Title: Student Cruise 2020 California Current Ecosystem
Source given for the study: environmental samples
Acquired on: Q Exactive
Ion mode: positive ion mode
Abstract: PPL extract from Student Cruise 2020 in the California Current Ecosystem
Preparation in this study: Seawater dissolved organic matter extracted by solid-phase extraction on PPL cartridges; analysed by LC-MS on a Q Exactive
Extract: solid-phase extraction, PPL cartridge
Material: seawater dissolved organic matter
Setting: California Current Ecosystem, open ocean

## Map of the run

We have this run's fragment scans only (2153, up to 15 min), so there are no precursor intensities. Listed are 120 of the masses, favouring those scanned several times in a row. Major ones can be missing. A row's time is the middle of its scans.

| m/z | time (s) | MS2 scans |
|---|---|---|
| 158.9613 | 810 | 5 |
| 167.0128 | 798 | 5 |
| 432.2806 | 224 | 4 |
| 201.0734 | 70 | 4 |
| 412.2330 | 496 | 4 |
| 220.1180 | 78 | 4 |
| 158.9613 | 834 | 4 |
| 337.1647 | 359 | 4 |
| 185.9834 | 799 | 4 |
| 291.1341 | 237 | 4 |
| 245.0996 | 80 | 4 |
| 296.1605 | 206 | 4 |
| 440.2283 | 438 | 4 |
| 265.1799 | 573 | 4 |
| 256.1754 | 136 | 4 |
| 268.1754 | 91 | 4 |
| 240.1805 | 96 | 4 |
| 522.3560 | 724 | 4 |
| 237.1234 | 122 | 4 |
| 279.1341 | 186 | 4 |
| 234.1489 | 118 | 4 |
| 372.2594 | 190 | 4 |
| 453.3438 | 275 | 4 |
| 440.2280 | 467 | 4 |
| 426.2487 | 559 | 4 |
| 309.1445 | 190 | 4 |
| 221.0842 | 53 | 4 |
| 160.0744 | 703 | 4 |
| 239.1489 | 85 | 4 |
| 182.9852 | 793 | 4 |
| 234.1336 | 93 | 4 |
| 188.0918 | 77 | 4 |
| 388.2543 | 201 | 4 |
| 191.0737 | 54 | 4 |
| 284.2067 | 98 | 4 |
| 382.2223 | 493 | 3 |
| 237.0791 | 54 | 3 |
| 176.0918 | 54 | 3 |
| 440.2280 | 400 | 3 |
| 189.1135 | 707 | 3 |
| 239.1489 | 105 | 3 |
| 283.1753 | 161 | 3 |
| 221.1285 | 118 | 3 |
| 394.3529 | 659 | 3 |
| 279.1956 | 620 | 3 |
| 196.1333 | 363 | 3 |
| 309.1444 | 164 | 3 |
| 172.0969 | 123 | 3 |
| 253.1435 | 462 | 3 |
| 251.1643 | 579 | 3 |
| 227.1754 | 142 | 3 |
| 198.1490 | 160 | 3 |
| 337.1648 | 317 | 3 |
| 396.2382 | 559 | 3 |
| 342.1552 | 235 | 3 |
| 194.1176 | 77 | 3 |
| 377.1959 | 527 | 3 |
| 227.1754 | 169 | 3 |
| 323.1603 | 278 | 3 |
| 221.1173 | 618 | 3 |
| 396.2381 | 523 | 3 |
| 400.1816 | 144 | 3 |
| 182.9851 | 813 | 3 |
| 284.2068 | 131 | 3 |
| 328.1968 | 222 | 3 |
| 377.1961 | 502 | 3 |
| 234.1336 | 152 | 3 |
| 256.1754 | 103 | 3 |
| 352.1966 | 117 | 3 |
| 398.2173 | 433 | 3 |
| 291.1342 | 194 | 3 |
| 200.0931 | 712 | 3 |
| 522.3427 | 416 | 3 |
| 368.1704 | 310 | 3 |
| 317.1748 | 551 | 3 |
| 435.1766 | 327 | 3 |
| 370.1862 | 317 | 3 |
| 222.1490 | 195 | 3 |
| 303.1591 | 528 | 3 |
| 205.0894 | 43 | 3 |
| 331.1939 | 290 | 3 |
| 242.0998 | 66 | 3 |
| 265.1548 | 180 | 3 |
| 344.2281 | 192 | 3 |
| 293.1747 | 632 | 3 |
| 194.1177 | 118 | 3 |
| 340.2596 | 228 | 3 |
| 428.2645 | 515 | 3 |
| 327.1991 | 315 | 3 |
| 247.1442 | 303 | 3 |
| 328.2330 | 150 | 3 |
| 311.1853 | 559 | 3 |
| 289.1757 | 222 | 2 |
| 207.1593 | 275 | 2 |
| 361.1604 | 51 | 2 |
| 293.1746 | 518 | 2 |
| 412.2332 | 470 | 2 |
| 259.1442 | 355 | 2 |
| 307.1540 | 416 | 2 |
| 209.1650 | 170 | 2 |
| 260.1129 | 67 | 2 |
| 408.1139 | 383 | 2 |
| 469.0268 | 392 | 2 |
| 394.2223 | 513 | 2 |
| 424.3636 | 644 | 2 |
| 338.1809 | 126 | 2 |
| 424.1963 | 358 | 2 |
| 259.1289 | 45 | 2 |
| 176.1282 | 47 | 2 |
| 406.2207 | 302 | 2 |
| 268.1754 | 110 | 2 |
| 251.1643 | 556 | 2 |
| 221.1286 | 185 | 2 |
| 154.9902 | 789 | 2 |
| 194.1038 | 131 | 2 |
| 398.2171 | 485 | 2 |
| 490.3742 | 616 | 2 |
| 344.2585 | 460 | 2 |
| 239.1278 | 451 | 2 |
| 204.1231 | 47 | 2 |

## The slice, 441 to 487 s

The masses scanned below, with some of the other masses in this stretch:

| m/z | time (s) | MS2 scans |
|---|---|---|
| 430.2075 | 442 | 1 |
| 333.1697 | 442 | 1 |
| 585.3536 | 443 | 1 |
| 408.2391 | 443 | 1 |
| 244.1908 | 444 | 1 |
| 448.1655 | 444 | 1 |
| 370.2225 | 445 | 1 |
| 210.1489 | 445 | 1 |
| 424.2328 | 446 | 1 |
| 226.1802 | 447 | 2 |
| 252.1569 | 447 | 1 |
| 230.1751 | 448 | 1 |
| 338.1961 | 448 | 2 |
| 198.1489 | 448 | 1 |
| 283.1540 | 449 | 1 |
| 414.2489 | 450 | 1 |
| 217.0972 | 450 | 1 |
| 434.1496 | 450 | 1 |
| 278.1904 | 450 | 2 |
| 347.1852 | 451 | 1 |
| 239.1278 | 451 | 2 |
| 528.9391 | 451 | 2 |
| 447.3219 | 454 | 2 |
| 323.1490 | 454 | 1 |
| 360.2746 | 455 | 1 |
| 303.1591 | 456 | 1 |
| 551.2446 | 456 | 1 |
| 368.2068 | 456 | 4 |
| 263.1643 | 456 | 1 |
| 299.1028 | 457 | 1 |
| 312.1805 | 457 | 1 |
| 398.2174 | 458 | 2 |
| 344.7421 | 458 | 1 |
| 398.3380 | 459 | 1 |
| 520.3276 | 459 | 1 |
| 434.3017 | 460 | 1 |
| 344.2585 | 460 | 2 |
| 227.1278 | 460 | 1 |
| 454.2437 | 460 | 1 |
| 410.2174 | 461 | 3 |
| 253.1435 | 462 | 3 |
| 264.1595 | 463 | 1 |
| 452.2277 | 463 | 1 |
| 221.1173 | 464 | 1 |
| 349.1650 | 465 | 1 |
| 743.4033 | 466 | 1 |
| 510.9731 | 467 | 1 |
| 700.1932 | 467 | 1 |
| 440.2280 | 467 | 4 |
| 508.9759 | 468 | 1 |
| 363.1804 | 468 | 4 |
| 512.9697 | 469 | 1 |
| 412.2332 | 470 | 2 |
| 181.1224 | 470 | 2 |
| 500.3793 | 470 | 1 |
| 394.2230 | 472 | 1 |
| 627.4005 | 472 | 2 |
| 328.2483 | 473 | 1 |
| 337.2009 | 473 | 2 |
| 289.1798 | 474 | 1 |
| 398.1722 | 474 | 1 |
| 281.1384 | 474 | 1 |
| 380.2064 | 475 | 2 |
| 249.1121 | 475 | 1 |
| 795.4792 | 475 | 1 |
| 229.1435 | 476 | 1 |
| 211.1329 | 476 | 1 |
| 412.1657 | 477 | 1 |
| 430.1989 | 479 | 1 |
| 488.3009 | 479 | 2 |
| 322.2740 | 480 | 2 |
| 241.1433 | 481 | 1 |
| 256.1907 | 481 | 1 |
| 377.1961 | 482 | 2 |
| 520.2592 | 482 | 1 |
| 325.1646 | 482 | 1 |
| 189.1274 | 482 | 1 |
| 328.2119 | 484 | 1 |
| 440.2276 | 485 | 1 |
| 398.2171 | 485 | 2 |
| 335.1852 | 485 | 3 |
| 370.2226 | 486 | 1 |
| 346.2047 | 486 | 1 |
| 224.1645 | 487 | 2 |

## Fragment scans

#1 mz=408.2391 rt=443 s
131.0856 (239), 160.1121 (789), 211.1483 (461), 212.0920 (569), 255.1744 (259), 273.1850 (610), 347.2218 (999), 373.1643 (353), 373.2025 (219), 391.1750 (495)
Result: Composition C22H34NO6+; not identified further. Confidence 1.00.
Peaks:
131.0856 = C10H11+
160.1121 = C11H14N+
211.1483 = C16H19+
212.0920 = C10H14NO4+
255.1744 = C18H23O+
273.1850 = C18H25O2+
373.2025 = C22H29O5+ loss of H2O + NH3

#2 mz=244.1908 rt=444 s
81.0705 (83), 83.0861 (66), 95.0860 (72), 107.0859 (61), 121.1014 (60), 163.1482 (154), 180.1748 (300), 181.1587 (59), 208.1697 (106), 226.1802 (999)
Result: Ion C13H26NO3+, likely [M+H]+ of C13H25NO3; structure open. Confidence 0.99. Likely class: Fatty Acyls.
Ranked candidates for C13H25NO3 [M+H]+:
21% 13-amino-13-oxotridecanoic acid, NC(=O)CCCCCCCCCCCC(=O)O (in silico)
79% not listed
Peaks:
81.0705 = C6H9+
83.0861 = C6H11+
95.0860 = C7H11+
107.0859 = C8H11+
163.1482 = C12H19+
180.1748 = C12H22N+ loss of CH2O2 + H2O
181.1587 = C12H21O+ loss of CH5NO2
208.1697 = C13H22NO+ loss of 2 H2O
226.1802 = C13H24NO2+ loss of H2O

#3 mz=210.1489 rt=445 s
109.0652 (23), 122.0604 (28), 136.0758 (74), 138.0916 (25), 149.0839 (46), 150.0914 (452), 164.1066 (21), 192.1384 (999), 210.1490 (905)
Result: Ion C12H20NO2+, likely [M+H]+ of C12H19NO2; structure open. Confidence 0.96.
Peaks:
136.0758 = C8H10NO+ loss of C4H10O
150.0914 = C9H12NO+ loss of C3H8O
192.1384 = C12H18NO+ loss of H2O
210.1490 = C12H20NO2+ precursor

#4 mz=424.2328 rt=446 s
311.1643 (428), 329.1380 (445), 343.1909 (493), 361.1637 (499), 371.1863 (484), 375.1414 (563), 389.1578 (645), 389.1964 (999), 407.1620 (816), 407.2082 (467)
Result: Ion C22H34NO7+, likely [M+NH4]+ of C22H30O7; structure open. Confidence 0.95.
Peaks:
311.1643 = C20H23O3+
343.1909 = C21H27O4+
371.1863 = C22H27O5+ loss of 2 H2O + NH3
389.1964 = C22H29O6+ loss of H2O + NH3
407.2082 = C22H31O7+ loss of NH3

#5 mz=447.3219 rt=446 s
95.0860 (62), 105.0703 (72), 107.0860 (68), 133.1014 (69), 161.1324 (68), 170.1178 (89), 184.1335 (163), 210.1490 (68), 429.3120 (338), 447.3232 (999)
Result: Composition C26H43N2O4+; not identified further. Confidence 1.00.
Peaks:
95.0860 = C7H11+
105.0703 = C8H9+
107.0860 = C8H11+
161.1324 = C12H17+
170.1178 = C9H16NO2+
184.1335 = C10H18NO2+
210.1490 = C12H20NO2+
429.3120 = C26H41N2O3+ loss of H2O
447.3232 = C26H43N2O4+ precursor

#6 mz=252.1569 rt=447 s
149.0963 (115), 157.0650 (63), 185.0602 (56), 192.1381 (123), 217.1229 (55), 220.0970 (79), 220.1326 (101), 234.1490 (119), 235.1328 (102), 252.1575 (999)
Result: Composition C12H23NNaO3+; not identified further. This ion alone may not settle the call.

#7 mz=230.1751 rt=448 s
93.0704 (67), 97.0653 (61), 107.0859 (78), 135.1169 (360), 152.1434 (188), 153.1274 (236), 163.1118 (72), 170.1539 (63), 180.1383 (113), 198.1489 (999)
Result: Ion C12H24NO3+, likely [M+H]+ of C12H23NO3; structure open. Confidence 1.00. Likely class: Fatty Acyls.
Peaks:
93.0704 = C7H9+
97.0653 = C6H9O+
107.0859 = C8H11+
135.1169 = C10H15+
152.1434 = C10H18N+ loss of C2H6O3
153.1274 = C10H17O+ loss of C2H7NO2
163.1118 = C11H15O+
170.1539 = C10H20NO+ loss of C2H4O2
180.1383 = C11H18NO+
198.1489 = C11H20NO2+ loss of CH4O

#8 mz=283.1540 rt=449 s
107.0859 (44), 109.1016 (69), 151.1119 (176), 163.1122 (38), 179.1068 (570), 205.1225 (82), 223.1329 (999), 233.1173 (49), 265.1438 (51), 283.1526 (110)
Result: Ion C15H23O5+, likely [M+H]+ of C15H22O5; structure open. Confidence 0.94.
Peaks:
107.0859 = C8H11+
109.1016 = C8H13+
151.1119 = C10H15O+
179.1068 = C11H15O2+
205.1225 = C13H17O2+ loss of C2H6O3
223.1329 = C13H19O3+ loss of C2H4O2
233.1173 = C14H17O3+
265.1438 = C15H21O4+ loss of H2O
283.1526 = C15H23O5+ precursor

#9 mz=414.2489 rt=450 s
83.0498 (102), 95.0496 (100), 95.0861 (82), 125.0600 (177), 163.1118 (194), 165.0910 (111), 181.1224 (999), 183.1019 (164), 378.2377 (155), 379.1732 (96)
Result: Ion C21H36NO7+, likely [M+NH4]+ of C21H32O7; structure open. Confidence 0.91.
Peaks:
83.0498 = C5H7O+
95.0496 = C6H7O+
95.0861 = C7H11+
125.0600 = C7H9O2+
163.1118 = C11H15O+
165.0910 = C10H13O2+
181.1224 = C11H17O2+
183.1019 = C10H15O3+

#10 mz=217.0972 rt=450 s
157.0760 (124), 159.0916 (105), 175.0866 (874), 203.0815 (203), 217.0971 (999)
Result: Ion C12H13N2O2+, likely [M+H]+ of C12H12N2O2; structure open. Confidence 0.99. Likely class: Diazanaphthalenes.
Peaks:
157.0760 = C10H9N2+ loss of C2H4O2
159.0916 = C10H11N2+ loss of C2H2O2
175.0866 = C10H11N2O+ loss of C2H2O
203.0815 = C11H11N2O2+ loss of CH2
217.0971 = C12H13N2O2+ precursor

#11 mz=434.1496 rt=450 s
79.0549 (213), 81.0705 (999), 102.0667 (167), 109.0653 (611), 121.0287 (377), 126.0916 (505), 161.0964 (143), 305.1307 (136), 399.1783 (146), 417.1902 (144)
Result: Fragments with one fitting formula: 161.0964 C11H13O+, 126.0916 C7H12NO+, 109.0653 C7H9O+, 102.0667 C3H8N3O+, 81.0705 C6H9+, 79.0549 C6H7+.

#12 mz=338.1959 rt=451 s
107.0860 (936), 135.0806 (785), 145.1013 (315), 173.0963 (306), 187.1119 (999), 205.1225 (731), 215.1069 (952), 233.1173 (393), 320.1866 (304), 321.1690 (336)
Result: Composition C18H28NO5+; not identified further. Confidence 0.99.
Peaks:
107.0860 = C8H11+
135.0806 = C9H11O+
173.0963 = C12H13O+
187.1119 = C13H15O+
205.1225 = C13H17O2+
233.1173 = C14H17O3+
320.1866 = C18H26NO4+ loss of H2O

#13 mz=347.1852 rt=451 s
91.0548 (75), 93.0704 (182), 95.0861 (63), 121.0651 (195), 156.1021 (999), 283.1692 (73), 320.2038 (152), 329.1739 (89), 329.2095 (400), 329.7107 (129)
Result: Composition C20H27O5+; not identified further. Some main peaks are unassigned, so the spectrum may be mixed.

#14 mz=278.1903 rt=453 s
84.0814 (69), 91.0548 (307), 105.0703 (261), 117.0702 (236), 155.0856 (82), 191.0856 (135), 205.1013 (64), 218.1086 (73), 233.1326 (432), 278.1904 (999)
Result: Composition C20H24N+; not identified further. Confidence 1.00. Likely class: Dibenzocycloheptenes.
Peaks:
84.0814 = C5H10N+
91.0548 = C7H7+
105.0703 = C8H9+
117.0702 = C9H9+
155.0856 = C12H11+
191.0856 = C15H11+ loss of C5H13N
205.1013 = C16H13+ loss of C4H11N
233.1326 = C18H17+ loss of C2H7N
278.1904 = C20H24N+ precursor

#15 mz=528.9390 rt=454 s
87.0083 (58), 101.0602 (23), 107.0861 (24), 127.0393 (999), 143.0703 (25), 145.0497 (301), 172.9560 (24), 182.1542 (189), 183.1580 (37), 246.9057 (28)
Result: Fragments with one fitting formula: 145.0497 C6H9O4+, 127.0393 C6H7O3+, 87.0083 C3H3O3+.

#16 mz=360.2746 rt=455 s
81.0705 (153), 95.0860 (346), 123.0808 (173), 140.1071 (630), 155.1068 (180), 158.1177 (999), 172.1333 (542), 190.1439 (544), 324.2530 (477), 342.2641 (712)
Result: Ion C19H38NO5+, likely [M+H]+ of C19H37NO5; structure open. Confidence 0.98.
Peaks:
81.0705 = C6H9+
95.0860 = C7H11+
123.0808 = C8H11O+
140.1071 = C8H14NO+
155.1068 = C9H15O2+
158.1177 = C8H16NO2+
172.1333 = C9H18NO2+
190.1439 = C9H20NO3+
342.2641 = C19H36NO4+ loss of H2O

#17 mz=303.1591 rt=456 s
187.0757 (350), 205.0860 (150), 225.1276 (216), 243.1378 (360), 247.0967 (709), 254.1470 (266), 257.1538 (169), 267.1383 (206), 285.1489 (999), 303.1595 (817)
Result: Composition C18H23O4+; not identified further. Confidence 1.00.
Peaks:
187.0757 = C12H11O2+
205.0860 = C12H13O3+ loss of C6H10O
225.1276 = C16H17O+ loss of C2H6O3
243.1378 = C16H19O2+ loss of C2H4O2
247.0967 = C14H15O4+ loss of C4H8
257.1538 = C17H21O2+ loss of CH2O2
267.1383 = C18H19O2+ loss of 2 H2O
285.1489 = C18H21O3+ loss of H2O
303.1595 = C18H23O4+ precursor

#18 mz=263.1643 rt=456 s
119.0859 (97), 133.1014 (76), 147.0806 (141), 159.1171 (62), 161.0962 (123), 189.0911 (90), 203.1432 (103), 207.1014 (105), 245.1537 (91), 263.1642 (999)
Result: Composition C16H23O3+; not identified further. Confidence 1.00.
Peaks:
119.0859 = C9H11+
147.0806 = C10H11O+
159.1171 = C12H15+
161.0962 = C11H13O+
189.0911 = C12H13O2+ loss of C4H10O
203.1432 = C14H19O+ loss of C2H4O2
207.1014 = C12H15O3+ loss of C4H8
245.1537 = C16H21O2+ loss of H2O
263.1642 = C16H23O3+ precursor

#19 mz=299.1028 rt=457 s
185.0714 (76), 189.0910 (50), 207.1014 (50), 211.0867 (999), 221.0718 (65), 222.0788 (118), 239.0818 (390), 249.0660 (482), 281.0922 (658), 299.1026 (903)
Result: Ion C16H15N2O4+, likely [M+H]+ of C16H14N2O4; structure open. Confidence 0.96. Likely class: Harmala alkaloids.
Ranked candidates for C16H14N2O4 [M+H]+:
15% COC(=O)C(O)CC(=O)c1nccc2c1[nH]c1ccccc12 (in silico)
85% not listed
Peaks:
185.0714 = C11H9N2O+
189.0910 = C12H13O2+
211.0867 = C13H11N2O+ loss of C3H4O3
221.0718 = C14H9N2O+ loss of C2H6O3
222.0788 = C14H10N2O+•
239.0818 = C14H11N2O2+ loss of C2H4O2
249.0660 = C15H9N2O2+
281.0922 = C16H13N2O3+ loss of H2O
299.1026 = C16H15N2O4+ precursor

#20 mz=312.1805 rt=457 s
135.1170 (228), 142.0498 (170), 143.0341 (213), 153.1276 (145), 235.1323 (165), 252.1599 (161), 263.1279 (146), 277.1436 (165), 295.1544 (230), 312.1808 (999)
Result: Composition C16H26NO5+; not identified further. Confidence 0.93.
Peaks:
135.1170 = C10H15+
143.0341 = C6H7O4+
153.1276 = C10H17O+
252.1599 = C14H22NO3+ loss of C2H4O2
263.1279 = C15H19O4+
277.1436 = C16H21O4+ loss of H2O + NH3
295.1544 = C16H23O5+ loss of NH3
312.1808 = C16H26NO5+ precursor

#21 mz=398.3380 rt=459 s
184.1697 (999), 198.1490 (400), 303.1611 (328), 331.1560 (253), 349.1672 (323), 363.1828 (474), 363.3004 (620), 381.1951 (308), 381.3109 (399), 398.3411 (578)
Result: Tentative composition C22H44N3O3+.

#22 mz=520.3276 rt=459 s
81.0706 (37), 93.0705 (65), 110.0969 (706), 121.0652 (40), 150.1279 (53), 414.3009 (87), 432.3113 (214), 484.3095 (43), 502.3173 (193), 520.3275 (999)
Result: Composition C29H46NO7+; not identified further. Confidence 0.98.
Peaks:
81.0706 = C6H9+
93.0705 = C7H9+
110.0969 = C7H12N+
121.0652 = C8H9O+
150.1279 = C10H16N+
414.3009 = C26H40NO3+
432.3113 = C26H42NO4+ loss of C3H4O3
502.3173 = C29H44NO6+ loss of H2O
520.3275 = C29H46NO7+ precursor

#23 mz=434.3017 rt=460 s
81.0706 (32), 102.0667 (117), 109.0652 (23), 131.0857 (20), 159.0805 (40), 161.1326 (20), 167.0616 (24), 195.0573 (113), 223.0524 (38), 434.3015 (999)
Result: Fragments with one fitting formula: 161.1326 C12H17+, 131.0857 C10H11+, 109.0652 C7H9O+, 102.0667 C3H8N3O+, 81.0706 C6H9+.

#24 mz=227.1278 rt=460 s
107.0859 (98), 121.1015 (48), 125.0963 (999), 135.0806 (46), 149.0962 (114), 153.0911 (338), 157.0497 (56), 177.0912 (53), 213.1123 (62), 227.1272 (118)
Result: Ion C12H19O4+, likely [M+H]+ of C12H18O4; structure open. Confidence 0.88.
Peaks:
107.0859 = C8H11+
125.0963 = C8H13O+
135.0806 = C9H11O+ loss of C3H8O3
149.0962 = C10H13O+ loss of C2H6O3
153.0911 = C9H13O2+ loss of C3H6O2
157.0497 = C7H9O4+ loss of C5H10
177.0912 = C11H13O2+
213.1123 = C11H17O4+ loss of CH2
227.1272 = C12H19O4+ precursor

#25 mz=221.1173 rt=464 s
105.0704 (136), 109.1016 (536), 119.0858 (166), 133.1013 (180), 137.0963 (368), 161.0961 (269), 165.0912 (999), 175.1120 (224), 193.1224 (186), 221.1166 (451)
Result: Composition C13H17O3+; not identified further. Confidence 1.00.
Peaks:
105.0704 = C8H9+
109.1016 = C8H13+
119.0858 = C9H11+
137.0963 = C9H13O+ loss of C4H4O2
161.0961 = C11H13O+ loss of C2H4O2
165.0912 = C10H13O2+ loss of C3H4O
175.1120 = C12H15O+ loss of CH2O2
193.1224 = C12H17O2+ loss of CO
221.1166 = C13H17O3+ precursor

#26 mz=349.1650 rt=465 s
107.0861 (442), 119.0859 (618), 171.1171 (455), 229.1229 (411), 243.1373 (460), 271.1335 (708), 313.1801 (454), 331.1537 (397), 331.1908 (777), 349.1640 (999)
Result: Composition C19H25O6+; not identified further. Confidence 1.00.
Peaks:
107.0861 = C8H11+
119.0859 = C9H11+
171.1171 = C13H15+
229.1229 = C15H17O2+
271.1335 = C17H19O3+ loss of C2H6O3
349.1640 = C19H25O6+ precursor

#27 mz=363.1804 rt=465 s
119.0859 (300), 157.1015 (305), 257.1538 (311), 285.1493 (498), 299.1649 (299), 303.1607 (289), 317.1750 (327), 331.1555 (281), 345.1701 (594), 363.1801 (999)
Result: Composition C20H27O6+; not identified further. Confidence 1.00.
Peaks:
119.0859 = C9H11+
157.1015 = C12H13+
257.1538 = C17H21O2+
285.1493 = C18H21O3+ loss of C2H6O3
299.1649 = C19H23O3+ loss of CH2O2 + H2O
303.1607 = C18H23O4+ loss of C2H4O2
317.1750 = C19H25O4+ loss of CH2O2
331.1555 = C19H23O5+ loss of CH4O
345.1701 = C20H25O5+ loss of H2O
363.1801 = C20H27O6+ precursor

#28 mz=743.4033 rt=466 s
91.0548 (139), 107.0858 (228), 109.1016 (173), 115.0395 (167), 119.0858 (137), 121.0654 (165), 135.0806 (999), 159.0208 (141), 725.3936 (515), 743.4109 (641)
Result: Losses from the precursor: H2O to 725.3936. Ranked ion formulas (unconfirmed): C45H54F3N2O4+, score 0.63; C45H56N2NaO6+, score 0.33. If right, neutral C45H53F3N2O4, [M+H]+. Under C45H54F3N2O4+: peaks explained: 725.3936 C45H52F3N2O3+, 135.0806 C9H11O+, 119.0858 C9H11+, 115.0395 C5H7O3+, 109.1016 C8H13+, 107.0858 C8H11+.

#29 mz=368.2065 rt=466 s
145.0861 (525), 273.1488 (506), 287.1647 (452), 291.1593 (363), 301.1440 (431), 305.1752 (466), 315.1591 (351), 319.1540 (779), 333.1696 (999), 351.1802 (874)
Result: Ion C19H30NO6+, likely [M+NH4]+ of C19H26O6; structure open. Confidence 0.97.
Peaks:
273.1488 = C17H21O3+
287.1647 = C18H23O3+
291.1593 = C17H23O4+ loss of C2H7NO2
301.1440 = C18H21O4+
305.1752 = C18H25O4+ loss of CH5NO2

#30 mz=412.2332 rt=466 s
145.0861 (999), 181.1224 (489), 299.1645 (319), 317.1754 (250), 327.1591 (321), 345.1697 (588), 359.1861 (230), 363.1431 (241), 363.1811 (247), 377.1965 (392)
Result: Ion C21H34NO7+, likely [M+NH4]+ of C21H30O7; structure open. Confidence 0.98.
Peaks:
181.1224 = C11H17O2+
299.1645 = C19H23O3+
317.1754 = C19H25O4+
359.1861 = C21H27O5+ loss of 2 H2O + NH3
363.1811 = C20H27O6+
377.1965 = C21H29O6+ loss of H2O + NH3

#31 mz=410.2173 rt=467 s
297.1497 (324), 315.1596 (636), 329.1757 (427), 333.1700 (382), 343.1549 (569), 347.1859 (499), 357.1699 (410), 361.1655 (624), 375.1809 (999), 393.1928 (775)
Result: Ion C21H32NO7+, likely [M+NH4]+ of C21H28O7; structure open. Confidence 0.93.
Peaks:
297.1497 = C19H21O3+
315.1596 = C19H23O4+
329.1757 = C20H25O4+
333.1700 = C19H25O5+ loss of C2H7NO2
343.1549 = C20H23O5+
347.1859 = C20H27O5+ loss of CH5NO2
357.1699 = C21H25O5+ loss of 2 H2O + NH3
361.1655 = C20H25O6+
375.1809 = C21H27O6+ loss of H2O + NH3
393.1928 = C21H29O7+ loss of NH3

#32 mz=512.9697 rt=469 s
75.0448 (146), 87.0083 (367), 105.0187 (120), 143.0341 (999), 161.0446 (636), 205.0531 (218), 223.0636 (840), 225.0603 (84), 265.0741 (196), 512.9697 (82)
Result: Fragments with one fitting formula: 143.0341 C6H7O4+, 105.0187 C3H5O4+, 87.0083 C3H3O3+, 75.0448 C3H7O2+.

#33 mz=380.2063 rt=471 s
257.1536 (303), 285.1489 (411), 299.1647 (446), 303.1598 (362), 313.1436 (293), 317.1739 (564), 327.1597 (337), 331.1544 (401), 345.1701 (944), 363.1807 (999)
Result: Ion C20H30NO6+, likely [M+NH4]+ of C20H26O6; structure open. Confidence 0.96.
Peaks:
257.1536 = C17H21O2+
285.1489 = C18H21O3+
299.1647 = C19H23O3+
303.1598 = C18H23O4+ loss of C2H7NO2
313.1436 = C19H21O4+
327.1597 = C20H23O4+ loss of 2 H2O + NH3
331.1544 = C19H23O5+
345.1701 = C20H25O5+ loss of H2O + NH3
363.1807 = C20H27O6+ loss of NH3

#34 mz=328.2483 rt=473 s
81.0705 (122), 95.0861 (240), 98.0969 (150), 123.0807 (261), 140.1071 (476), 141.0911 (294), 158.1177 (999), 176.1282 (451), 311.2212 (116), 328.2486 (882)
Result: C18H33NO4, [M+H]+: C1(=O)CCCCCCCC(C)OC(=O)CC(O)C(CC(C)C)N1 or an isomer (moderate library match).
Peaks:
123.0807 = C8H11O+
140.1071 = C8H14NO+
158.1177 = C8H16NO2+
176.1282 = C8H18NO3+
328.2486 = C18H34NO4+ precursor

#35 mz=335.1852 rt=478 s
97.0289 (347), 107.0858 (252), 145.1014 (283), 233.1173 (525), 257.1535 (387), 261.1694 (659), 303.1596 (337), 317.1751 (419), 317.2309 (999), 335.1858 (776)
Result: Composition C19H27O5+; not identified further. Confidence 1.00.
Peaks:
97.0289 = C5H5O2+
107.0858 = C8H11+
233.1173 = C14H17O3+
257.1535 = C17H21O2+ loss of C2H6O3
303.1596 = C18H23O4+ loss of CH4O
317.1751 = C19H25O4+ loss of H2O
335.1858 = C19H27O5+ precursor

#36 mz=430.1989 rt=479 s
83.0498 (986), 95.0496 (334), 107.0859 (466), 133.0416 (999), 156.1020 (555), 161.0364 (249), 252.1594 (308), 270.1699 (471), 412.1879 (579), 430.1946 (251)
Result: Fragments with one fitting formula: 156.1020 C8H14NO2+, 107.0859 C8H11+, 95.0496 C6H7O+, 83.0498 C5H7O+.

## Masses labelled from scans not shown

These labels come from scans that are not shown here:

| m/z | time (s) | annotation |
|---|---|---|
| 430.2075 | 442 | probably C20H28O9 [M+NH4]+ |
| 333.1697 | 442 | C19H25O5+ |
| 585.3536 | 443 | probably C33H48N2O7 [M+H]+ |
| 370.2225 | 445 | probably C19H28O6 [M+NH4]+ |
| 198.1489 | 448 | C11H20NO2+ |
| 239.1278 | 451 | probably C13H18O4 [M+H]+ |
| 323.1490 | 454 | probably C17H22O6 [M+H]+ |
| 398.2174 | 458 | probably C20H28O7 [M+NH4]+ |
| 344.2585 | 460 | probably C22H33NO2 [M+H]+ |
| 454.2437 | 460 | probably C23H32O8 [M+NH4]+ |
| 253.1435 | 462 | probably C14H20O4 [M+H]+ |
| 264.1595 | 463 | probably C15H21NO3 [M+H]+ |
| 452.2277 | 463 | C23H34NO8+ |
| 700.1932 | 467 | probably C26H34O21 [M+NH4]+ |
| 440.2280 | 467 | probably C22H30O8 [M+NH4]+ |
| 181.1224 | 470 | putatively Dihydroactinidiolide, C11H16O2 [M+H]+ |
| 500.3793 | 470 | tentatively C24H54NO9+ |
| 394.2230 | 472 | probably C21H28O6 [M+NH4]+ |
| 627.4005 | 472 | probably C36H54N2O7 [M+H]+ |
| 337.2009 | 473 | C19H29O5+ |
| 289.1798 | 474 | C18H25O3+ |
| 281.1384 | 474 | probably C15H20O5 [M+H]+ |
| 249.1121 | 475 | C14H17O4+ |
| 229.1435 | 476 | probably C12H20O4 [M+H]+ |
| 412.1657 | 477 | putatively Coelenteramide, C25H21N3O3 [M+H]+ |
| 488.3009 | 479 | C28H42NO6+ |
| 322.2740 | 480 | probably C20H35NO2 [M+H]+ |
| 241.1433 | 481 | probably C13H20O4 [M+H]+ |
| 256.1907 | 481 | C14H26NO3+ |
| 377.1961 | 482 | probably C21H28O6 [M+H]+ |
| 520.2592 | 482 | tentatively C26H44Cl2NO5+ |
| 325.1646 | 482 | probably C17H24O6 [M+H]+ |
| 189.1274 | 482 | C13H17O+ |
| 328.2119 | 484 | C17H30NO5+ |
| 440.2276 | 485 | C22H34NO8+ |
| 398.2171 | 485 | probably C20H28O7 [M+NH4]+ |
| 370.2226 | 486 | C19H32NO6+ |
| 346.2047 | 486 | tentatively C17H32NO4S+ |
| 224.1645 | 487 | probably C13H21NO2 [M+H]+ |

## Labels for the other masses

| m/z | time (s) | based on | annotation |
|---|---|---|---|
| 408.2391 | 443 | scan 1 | C22H34NO6+ |
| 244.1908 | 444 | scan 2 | probably C13H25NO3 [M+H]+ |
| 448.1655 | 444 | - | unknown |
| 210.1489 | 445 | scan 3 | probably C12H19NO2 [M+H]+ |
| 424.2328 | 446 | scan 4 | probably C22H30O7 [M+NH4]+ |
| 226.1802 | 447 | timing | probably [M+H-H2O]+ of the molecule that gives 244.1908 (C13H25NO3) |
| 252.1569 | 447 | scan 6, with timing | probably [M+Na]+ of the molecule that gives 230.1751 (C12H23NO3) |
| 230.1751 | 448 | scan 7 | probably C12H23NO3 [M+H]+ |
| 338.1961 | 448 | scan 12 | C18H28NO5+ |
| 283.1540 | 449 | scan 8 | probably C15H22O5 [M+H]+ |
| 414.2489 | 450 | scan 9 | probably C21H32O7 [M+NH4]+ |
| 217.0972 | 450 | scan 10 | probably C12H12N2O2 [M+H]+ |
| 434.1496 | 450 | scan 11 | unknown |
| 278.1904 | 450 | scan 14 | C20H24N+ |
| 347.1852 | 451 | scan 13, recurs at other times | probably C20H27O5+ (the spectrum may be mixed) (perhaps background, or a peak's tail) |
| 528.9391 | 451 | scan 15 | unknown |
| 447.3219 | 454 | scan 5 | C26H43N2O4+ |
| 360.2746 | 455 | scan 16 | probably C19H37NO5 [M+H]+ |
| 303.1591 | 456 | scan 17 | C18H23O4+ |
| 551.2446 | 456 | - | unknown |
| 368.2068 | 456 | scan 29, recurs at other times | probably C19H26O6 [M+NH4]+ (perhaps background, or a peak's tail) |
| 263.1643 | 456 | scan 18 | C16H23O3+ |
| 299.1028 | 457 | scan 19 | probably C16H14N2O4 [M+H]+ |
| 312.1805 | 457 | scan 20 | C16H26NO5+ |
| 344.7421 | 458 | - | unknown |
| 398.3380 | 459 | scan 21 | tentatively C22H44N3O3+ |
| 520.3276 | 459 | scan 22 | C29H46NO7+ |
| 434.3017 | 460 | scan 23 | unknown |
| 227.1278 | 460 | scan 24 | probably C12H18O4 [M+H]+ |
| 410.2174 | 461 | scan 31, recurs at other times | probably C21H28O7 [M+NH4]+ (perhaps background, or a peak's tail) |
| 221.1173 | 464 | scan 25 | C13H17O3+ |
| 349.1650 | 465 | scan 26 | C19H25O6+ |
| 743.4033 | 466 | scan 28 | unknown |
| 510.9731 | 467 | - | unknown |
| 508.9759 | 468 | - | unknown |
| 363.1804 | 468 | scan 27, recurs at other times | C20H27O6+ (perhaps background, or a peak's tail) |
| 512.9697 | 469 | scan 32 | unknown |
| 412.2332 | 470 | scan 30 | probably C21H30O7 [M+NH4]+ |
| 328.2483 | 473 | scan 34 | tentatively CC(C)CC1NC(=O)CCCCCCCC(C)OC(=O)CC1O or an isomer, C18H33NO4 [M+H]+ |
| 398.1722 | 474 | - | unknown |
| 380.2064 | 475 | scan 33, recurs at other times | probably C20H26O6 [M+NH4]+ (perhaps background, or a peak's tail) |
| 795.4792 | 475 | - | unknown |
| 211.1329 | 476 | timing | probably [M+H-H2O]+ of the molecule that gives 229.1435 (C12H20O4) |
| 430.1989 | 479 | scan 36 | unknown |
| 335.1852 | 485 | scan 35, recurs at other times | C19H27O5+ (perhaps background, or a peak's tail) |

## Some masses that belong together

- At 444 s, 2 masses probably come from one molecule, C13H25NO3: 244.1908 [M+H]+ and 226.1802 [M+H-H2O]+.
- At 448 s, 2 masses probably come from one molecule, C12H23NO3: 230.1751 [M+H]+ and 252.1569 [M+Na]+.
- At 476 s, 2 masses probably come from one molecule, C12H20O4: 229.1435 [M+H]+ and 211.1329 [M+H-H2O]+.